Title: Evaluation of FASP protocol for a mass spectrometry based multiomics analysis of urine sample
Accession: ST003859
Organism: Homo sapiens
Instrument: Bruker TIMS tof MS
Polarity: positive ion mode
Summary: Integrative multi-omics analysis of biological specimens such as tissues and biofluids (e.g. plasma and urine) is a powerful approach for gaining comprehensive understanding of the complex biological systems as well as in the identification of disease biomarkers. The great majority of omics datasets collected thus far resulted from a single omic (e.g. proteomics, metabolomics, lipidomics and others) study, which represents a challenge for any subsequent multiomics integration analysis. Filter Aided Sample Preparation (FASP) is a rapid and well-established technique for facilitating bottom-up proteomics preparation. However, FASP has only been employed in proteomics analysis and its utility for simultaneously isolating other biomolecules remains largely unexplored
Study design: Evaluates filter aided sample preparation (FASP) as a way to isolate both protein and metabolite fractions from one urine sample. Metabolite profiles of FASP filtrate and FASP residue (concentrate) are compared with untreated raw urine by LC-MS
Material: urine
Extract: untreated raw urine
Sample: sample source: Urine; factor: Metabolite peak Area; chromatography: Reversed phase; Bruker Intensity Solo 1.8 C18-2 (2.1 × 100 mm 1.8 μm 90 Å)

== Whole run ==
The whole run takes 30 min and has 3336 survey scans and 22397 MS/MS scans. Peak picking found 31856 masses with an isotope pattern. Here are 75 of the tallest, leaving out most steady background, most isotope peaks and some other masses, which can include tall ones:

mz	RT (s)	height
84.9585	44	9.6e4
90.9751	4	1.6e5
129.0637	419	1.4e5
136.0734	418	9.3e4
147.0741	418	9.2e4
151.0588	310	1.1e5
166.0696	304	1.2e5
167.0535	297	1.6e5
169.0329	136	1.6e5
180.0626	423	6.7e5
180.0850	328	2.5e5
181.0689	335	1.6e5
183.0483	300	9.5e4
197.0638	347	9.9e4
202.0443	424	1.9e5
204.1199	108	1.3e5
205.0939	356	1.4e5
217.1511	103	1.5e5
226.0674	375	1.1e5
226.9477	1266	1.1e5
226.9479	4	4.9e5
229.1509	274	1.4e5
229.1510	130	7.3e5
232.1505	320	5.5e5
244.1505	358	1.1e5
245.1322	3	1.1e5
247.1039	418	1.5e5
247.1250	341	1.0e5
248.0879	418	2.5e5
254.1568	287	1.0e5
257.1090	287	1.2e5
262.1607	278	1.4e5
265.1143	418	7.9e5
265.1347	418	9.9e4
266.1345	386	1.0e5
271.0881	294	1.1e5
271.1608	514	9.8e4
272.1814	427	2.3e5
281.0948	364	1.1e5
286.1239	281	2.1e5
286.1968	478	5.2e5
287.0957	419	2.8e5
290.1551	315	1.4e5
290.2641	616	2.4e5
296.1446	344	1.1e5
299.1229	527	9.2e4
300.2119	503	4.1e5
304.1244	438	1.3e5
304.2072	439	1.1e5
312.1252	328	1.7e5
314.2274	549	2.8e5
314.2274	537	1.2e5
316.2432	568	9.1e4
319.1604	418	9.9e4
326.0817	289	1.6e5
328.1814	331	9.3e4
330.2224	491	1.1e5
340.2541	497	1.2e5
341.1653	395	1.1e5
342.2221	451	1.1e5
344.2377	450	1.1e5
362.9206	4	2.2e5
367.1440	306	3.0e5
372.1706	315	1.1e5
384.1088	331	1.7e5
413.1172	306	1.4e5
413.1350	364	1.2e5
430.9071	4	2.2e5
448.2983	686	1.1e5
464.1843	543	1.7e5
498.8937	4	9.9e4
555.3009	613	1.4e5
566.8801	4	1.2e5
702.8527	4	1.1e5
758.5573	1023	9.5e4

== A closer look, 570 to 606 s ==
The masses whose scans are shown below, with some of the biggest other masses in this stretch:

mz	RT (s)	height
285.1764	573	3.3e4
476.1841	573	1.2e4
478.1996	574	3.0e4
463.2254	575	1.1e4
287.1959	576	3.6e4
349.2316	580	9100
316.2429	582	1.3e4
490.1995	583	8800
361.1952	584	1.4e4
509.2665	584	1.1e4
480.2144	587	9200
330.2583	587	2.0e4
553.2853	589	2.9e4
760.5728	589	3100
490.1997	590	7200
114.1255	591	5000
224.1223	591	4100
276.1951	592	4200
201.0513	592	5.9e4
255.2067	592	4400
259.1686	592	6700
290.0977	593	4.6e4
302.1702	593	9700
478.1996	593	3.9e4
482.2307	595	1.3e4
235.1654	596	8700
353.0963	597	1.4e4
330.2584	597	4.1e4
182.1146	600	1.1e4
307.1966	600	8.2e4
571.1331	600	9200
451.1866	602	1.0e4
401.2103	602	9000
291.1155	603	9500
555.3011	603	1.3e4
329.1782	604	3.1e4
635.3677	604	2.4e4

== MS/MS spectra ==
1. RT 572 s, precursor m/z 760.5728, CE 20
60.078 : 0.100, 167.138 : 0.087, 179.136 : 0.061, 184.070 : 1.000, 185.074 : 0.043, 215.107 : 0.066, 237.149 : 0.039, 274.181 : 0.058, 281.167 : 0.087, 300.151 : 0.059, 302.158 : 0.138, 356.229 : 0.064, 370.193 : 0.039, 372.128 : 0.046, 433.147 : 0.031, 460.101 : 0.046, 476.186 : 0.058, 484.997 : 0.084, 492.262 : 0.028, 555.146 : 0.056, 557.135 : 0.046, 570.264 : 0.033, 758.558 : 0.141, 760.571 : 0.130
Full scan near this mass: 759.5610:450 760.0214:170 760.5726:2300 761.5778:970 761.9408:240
Tentative composition C42H83NO8P+.

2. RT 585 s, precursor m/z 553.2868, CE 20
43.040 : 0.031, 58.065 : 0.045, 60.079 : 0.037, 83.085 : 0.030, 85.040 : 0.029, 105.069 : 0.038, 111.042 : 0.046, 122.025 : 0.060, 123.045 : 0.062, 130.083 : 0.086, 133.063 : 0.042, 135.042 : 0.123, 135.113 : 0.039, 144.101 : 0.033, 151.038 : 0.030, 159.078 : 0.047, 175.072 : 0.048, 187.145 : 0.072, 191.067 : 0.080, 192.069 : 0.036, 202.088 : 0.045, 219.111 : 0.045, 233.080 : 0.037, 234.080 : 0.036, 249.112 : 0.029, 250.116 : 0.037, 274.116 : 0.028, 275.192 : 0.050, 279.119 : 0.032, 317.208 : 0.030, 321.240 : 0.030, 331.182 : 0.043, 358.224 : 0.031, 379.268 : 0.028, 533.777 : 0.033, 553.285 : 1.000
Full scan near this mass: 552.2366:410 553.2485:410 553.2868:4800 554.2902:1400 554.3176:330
Small ions: 85.040 C3H5N2O+, 83.085 C6H11+, 60.079 C3H10N+, 58.065 C3H8N+.

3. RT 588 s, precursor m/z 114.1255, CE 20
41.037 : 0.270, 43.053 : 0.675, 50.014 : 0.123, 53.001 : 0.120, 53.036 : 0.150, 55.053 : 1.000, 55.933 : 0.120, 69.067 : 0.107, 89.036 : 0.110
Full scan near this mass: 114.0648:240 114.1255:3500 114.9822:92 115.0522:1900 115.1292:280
Composition C7H16N+; not identified further.
Peak assignments: m/z 41.037 C3H5+ loss of C4H11N | m/z 43.053 C3H7+ loss of C4H9N | m/z 55.053 C4H7+ loss of C3H9N

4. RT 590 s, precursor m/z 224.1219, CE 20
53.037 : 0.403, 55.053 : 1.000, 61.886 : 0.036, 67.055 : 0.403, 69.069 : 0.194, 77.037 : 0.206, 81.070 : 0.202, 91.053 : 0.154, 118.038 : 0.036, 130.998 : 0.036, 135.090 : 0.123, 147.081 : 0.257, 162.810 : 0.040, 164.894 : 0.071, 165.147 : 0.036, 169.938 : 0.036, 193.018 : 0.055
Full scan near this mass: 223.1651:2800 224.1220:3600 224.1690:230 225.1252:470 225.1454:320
Small ions: 81.070 C6H9+, 69.069 C5H9+, 67.055 C5H7+, 55.053 C4H7+.

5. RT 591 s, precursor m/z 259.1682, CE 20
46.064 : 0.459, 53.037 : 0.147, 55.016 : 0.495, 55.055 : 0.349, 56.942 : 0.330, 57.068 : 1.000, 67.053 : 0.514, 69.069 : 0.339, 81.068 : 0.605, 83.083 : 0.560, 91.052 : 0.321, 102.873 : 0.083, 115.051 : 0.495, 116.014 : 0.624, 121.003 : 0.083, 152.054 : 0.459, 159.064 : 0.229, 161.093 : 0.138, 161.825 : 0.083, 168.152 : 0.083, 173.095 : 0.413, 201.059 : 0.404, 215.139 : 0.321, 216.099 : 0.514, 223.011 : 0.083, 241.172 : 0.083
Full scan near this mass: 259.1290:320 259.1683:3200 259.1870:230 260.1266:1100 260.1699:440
Small ions: 69.069 C5H9+, 57.068 C4H9+, 55.055 C4H7+, 55.016 C3H3O+, 46.064 C2H8N+.

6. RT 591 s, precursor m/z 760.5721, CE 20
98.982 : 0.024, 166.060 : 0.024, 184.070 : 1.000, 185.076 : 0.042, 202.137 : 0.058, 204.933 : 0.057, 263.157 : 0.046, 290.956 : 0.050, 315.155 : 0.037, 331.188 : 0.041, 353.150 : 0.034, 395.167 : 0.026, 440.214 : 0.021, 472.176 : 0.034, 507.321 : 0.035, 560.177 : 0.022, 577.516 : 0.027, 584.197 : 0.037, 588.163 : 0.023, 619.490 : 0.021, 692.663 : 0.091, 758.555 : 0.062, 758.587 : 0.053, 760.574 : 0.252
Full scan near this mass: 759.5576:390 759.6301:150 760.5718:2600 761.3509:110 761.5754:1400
Composition C42H83NO8P+; not identified further. This scan alone may not settle the call.

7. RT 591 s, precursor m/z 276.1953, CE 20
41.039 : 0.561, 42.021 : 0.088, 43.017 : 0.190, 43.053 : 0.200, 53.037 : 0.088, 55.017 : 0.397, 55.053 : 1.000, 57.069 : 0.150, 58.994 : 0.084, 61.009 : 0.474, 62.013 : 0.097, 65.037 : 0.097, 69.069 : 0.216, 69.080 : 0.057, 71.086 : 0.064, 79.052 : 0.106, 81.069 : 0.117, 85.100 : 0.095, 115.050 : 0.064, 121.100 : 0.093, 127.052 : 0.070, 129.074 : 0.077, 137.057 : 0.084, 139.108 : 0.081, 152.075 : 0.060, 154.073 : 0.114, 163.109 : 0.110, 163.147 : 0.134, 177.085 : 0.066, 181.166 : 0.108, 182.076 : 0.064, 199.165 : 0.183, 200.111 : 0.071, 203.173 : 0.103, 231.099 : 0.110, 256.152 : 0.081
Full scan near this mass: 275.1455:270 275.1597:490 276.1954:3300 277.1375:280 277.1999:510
Tentative composition C17H26NO2+. This ion alone may not settle the call.
Peak assignments: m/z 41.039 C3H5+ | m/z 43.017 C2H3O+ | m/z 43.053 C3H7+ | m/z 53.037 C4H5+ | m/z 55.017 C3H3O+ | m/z 55.053 C4H7+ | m/z 57.069 C4H9+ | m/z 65.037 C5H5+ | m/z 69.069 C5H9+ | m/z 71.086 C5H11+ | m/z 79.052 C6H7+ | m/z 81.069 C6H9+ | m/z 85.100 C6H13+ | m/z 121.100 C9H13+ | m/z 127.052 C10H7+ | m/z 163.109 C11H15O+ | m/z 163.147 C12H19+

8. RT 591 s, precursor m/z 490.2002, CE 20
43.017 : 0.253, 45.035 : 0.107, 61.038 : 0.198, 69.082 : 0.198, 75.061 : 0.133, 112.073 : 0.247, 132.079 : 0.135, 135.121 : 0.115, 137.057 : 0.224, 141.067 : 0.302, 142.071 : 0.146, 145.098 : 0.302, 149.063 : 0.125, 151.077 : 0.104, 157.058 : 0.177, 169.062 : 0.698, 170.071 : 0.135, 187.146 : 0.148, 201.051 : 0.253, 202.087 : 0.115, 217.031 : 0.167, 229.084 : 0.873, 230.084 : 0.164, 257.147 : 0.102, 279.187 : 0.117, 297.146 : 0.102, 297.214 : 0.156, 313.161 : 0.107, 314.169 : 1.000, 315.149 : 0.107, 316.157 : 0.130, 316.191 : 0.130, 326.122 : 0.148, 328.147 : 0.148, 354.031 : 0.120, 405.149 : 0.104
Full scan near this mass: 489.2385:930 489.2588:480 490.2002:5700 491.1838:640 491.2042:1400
Neutral losses: C6H10O5 to 328.147, C6H8O6 to 314.169. Small ions: 45.035 C2H5O+, 43.017 C2H3O+.

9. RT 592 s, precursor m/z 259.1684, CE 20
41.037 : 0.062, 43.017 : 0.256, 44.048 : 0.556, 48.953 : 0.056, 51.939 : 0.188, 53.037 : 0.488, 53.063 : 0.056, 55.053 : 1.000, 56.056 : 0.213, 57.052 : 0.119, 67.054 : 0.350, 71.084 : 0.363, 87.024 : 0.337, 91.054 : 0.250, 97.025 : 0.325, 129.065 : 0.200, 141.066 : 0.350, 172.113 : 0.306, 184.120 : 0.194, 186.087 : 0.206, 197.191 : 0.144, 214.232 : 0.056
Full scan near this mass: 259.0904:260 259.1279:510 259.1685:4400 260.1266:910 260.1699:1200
Tentative composition C15H24NaO2+. This ion alone may not settle the call.
Peak assignments: m/z 41.037 C3H5+ | m/z 43.017 C2H3O+ | m/z 55.053 C4H7+ | m/z 67.054 C5H7+ | m/z 71.084 C5H11+ | m/z 91.054 C7H7+ | m/z 97.025 C3H6NaO2+

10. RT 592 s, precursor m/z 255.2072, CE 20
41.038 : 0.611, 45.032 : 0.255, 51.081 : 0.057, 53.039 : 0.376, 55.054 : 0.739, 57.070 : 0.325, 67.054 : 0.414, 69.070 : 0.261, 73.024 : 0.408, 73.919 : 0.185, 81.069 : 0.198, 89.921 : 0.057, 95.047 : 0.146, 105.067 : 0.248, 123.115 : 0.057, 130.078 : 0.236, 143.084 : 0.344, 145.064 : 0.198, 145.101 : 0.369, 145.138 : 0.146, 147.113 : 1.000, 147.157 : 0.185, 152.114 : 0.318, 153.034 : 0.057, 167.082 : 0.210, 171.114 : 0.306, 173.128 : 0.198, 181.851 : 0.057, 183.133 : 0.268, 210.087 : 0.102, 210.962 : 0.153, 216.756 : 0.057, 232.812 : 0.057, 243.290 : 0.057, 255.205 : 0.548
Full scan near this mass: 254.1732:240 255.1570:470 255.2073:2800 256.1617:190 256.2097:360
Small ions: 69.070 C5H9+, 57.070 C4H9+, 55.054 C4H7+, 53.039 C4H5+, 45.032 C2H5O+, 41.038 C3H5+. Candidate ion formulas, none certain: C14H27N2O2+, score 0.10.

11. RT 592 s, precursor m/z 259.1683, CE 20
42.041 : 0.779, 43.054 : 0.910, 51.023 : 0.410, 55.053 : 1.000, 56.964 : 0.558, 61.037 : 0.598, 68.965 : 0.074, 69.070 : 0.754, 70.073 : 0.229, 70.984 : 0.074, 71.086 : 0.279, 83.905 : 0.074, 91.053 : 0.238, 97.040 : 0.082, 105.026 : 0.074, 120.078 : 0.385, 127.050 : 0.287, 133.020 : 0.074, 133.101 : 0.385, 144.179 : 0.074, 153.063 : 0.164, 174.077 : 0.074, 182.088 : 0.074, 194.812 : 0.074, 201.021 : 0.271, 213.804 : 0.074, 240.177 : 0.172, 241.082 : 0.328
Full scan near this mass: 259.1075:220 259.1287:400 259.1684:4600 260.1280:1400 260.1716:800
Tentative composition C17H23O2+.
Ranked candidates for C17H24O3 [M+H-H2O]+: cyclandelate, CC1CC(OC(=O)C(O)c2ccccc2)CC(C)(C)C1 26% | something else 74%
Peak assignments: m/z 43.054 C3H7+ | m/z 51.023 C4H3+ | m/z 55.053 C4H7+ | m/z 69.070 C5H9+ | m/z 71.086 C5H11+ | m/z 91.053 C7H7+ | m/z 133.101 C10H13+

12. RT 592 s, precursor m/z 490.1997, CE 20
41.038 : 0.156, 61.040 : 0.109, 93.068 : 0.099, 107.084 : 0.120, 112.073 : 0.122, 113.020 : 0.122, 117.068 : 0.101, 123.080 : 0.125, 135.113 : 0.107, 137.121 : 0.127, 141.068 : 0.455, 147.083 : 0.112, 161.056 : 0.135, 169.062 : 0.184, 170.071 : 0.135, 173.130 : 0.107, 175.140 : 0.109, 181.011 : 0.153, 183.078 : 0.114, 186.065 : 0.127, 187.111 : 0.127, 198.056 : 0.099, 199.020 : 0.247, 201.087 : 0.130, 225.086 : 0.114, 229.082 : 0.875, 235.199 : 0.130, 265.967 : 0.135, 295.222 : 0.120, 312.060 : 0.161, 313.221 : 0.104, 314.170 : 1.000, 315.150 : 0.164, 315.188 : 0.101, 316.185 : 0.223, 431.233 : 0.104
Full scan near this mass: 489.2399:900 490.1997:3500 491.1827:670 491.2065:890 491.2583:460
Neutral losses: C6H8O6 to 314.170. Small ions: 41.038 C3H5+. Candidate ion formulas, none certain: C20H32N3O11+, score 0.12.

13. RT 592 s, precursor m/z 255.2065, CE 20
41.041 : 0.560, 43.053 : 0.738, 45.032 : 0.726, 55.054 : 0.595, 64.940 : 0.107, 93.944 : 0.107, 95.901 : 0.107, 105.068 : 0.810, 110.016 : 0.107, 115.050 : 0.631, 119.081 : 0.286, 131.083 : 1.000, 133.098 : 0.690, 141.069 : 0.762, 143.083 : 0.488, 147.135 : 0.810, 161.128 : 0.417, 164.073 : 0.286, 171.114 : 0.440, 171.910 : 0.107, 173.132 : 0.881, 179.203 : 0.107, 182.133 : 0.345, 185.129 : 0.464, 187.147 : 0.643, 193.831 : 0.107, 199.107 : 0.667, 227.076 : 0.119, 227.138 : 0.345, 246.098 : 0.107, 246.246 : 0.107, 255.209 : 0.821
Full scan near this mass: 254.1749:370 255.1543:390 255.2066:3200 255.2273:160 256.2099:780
Tentative composition C19H27+. Possibly formed in the source. Much of the strong signal is not assigned to this ion.

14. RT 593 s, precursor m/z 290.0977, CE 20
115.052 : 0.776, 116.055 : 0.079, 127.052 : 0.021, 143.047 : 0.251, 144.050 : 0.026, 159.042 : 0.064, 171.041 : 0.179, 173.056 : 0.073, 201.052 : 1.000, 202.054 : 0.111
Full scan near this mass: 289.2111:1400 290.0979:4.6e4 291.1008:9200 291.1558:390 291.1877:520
Composition C15H16NO5+; not identified further.
Peak assignments: m/z 115.052 C9H7+ | m/z 143.047 C10H7O+ | m/z 159.042 C10H7O2+ | m/z 171.041 C11H7O2+ | m/z 201.052 C12H9O3+ loss of C3H7NO2

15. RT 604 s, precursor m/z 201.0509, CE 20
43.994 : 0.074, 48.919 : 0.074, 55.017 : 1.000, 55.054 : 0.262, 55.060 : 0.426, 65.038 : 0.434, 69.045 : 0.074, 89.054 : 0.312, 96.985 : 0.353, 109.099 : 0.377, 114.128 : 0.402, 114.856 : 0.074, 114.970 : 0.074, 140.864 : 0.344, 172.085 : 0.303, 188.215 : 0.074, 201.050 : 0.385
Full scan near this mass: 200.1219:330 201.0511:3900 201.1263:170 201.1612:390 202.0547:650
Appears at about the same time as scan 14, whose fragments include this mass, so it may be a piece broken off in the ion source. Going by this scan only: Tentative composition C12H9O3+. This scan alone may not settle the call. Much of the strong signal is not assigned to this ion.

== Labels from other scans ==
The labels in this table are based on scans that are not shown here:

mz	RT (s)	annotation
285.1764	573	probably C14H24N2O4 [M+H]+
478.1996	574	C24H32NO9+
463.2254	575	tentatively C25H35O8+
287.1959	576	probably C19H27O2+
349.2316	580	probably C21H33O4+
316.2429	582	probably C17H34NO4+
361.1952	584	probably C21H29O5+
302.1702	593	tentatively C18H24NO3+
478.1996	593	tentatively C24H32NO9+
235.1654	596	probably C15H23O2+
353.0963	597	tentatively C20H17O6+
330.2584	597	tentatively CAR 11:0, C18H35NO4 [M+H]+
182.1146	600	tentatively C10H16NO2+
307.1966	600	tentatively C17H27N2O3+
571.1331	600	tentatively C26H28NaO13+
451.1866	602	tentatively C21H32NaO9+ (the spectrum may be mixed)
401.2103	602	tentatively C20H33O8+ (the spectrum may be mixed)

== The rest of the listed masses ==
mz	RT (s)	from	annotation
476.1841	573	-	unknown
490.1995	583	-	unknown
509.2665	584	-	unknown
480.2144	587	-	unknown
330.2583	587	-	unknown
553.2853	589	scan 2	unknown
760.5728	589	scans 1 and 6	tentatively C42H83NO8P+
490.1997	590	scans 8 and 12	unknown
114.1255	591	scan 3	C7H16N+
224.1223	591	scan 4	unknown
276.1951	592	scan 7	tentatively C17H26NO2+
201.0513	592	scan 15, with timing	C12H9O3+, probably an in-source fragment of the molecule that gives 290.0977 (C15H16NO5+)
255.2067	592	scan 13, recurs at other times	tentatively C19H27+ (the spectrum may be mixed) (perhaps background, or a peak's tail)
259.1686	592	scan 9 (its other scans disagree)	tentatively C15H24NaO2+
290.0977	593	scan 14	C15H16NO5+
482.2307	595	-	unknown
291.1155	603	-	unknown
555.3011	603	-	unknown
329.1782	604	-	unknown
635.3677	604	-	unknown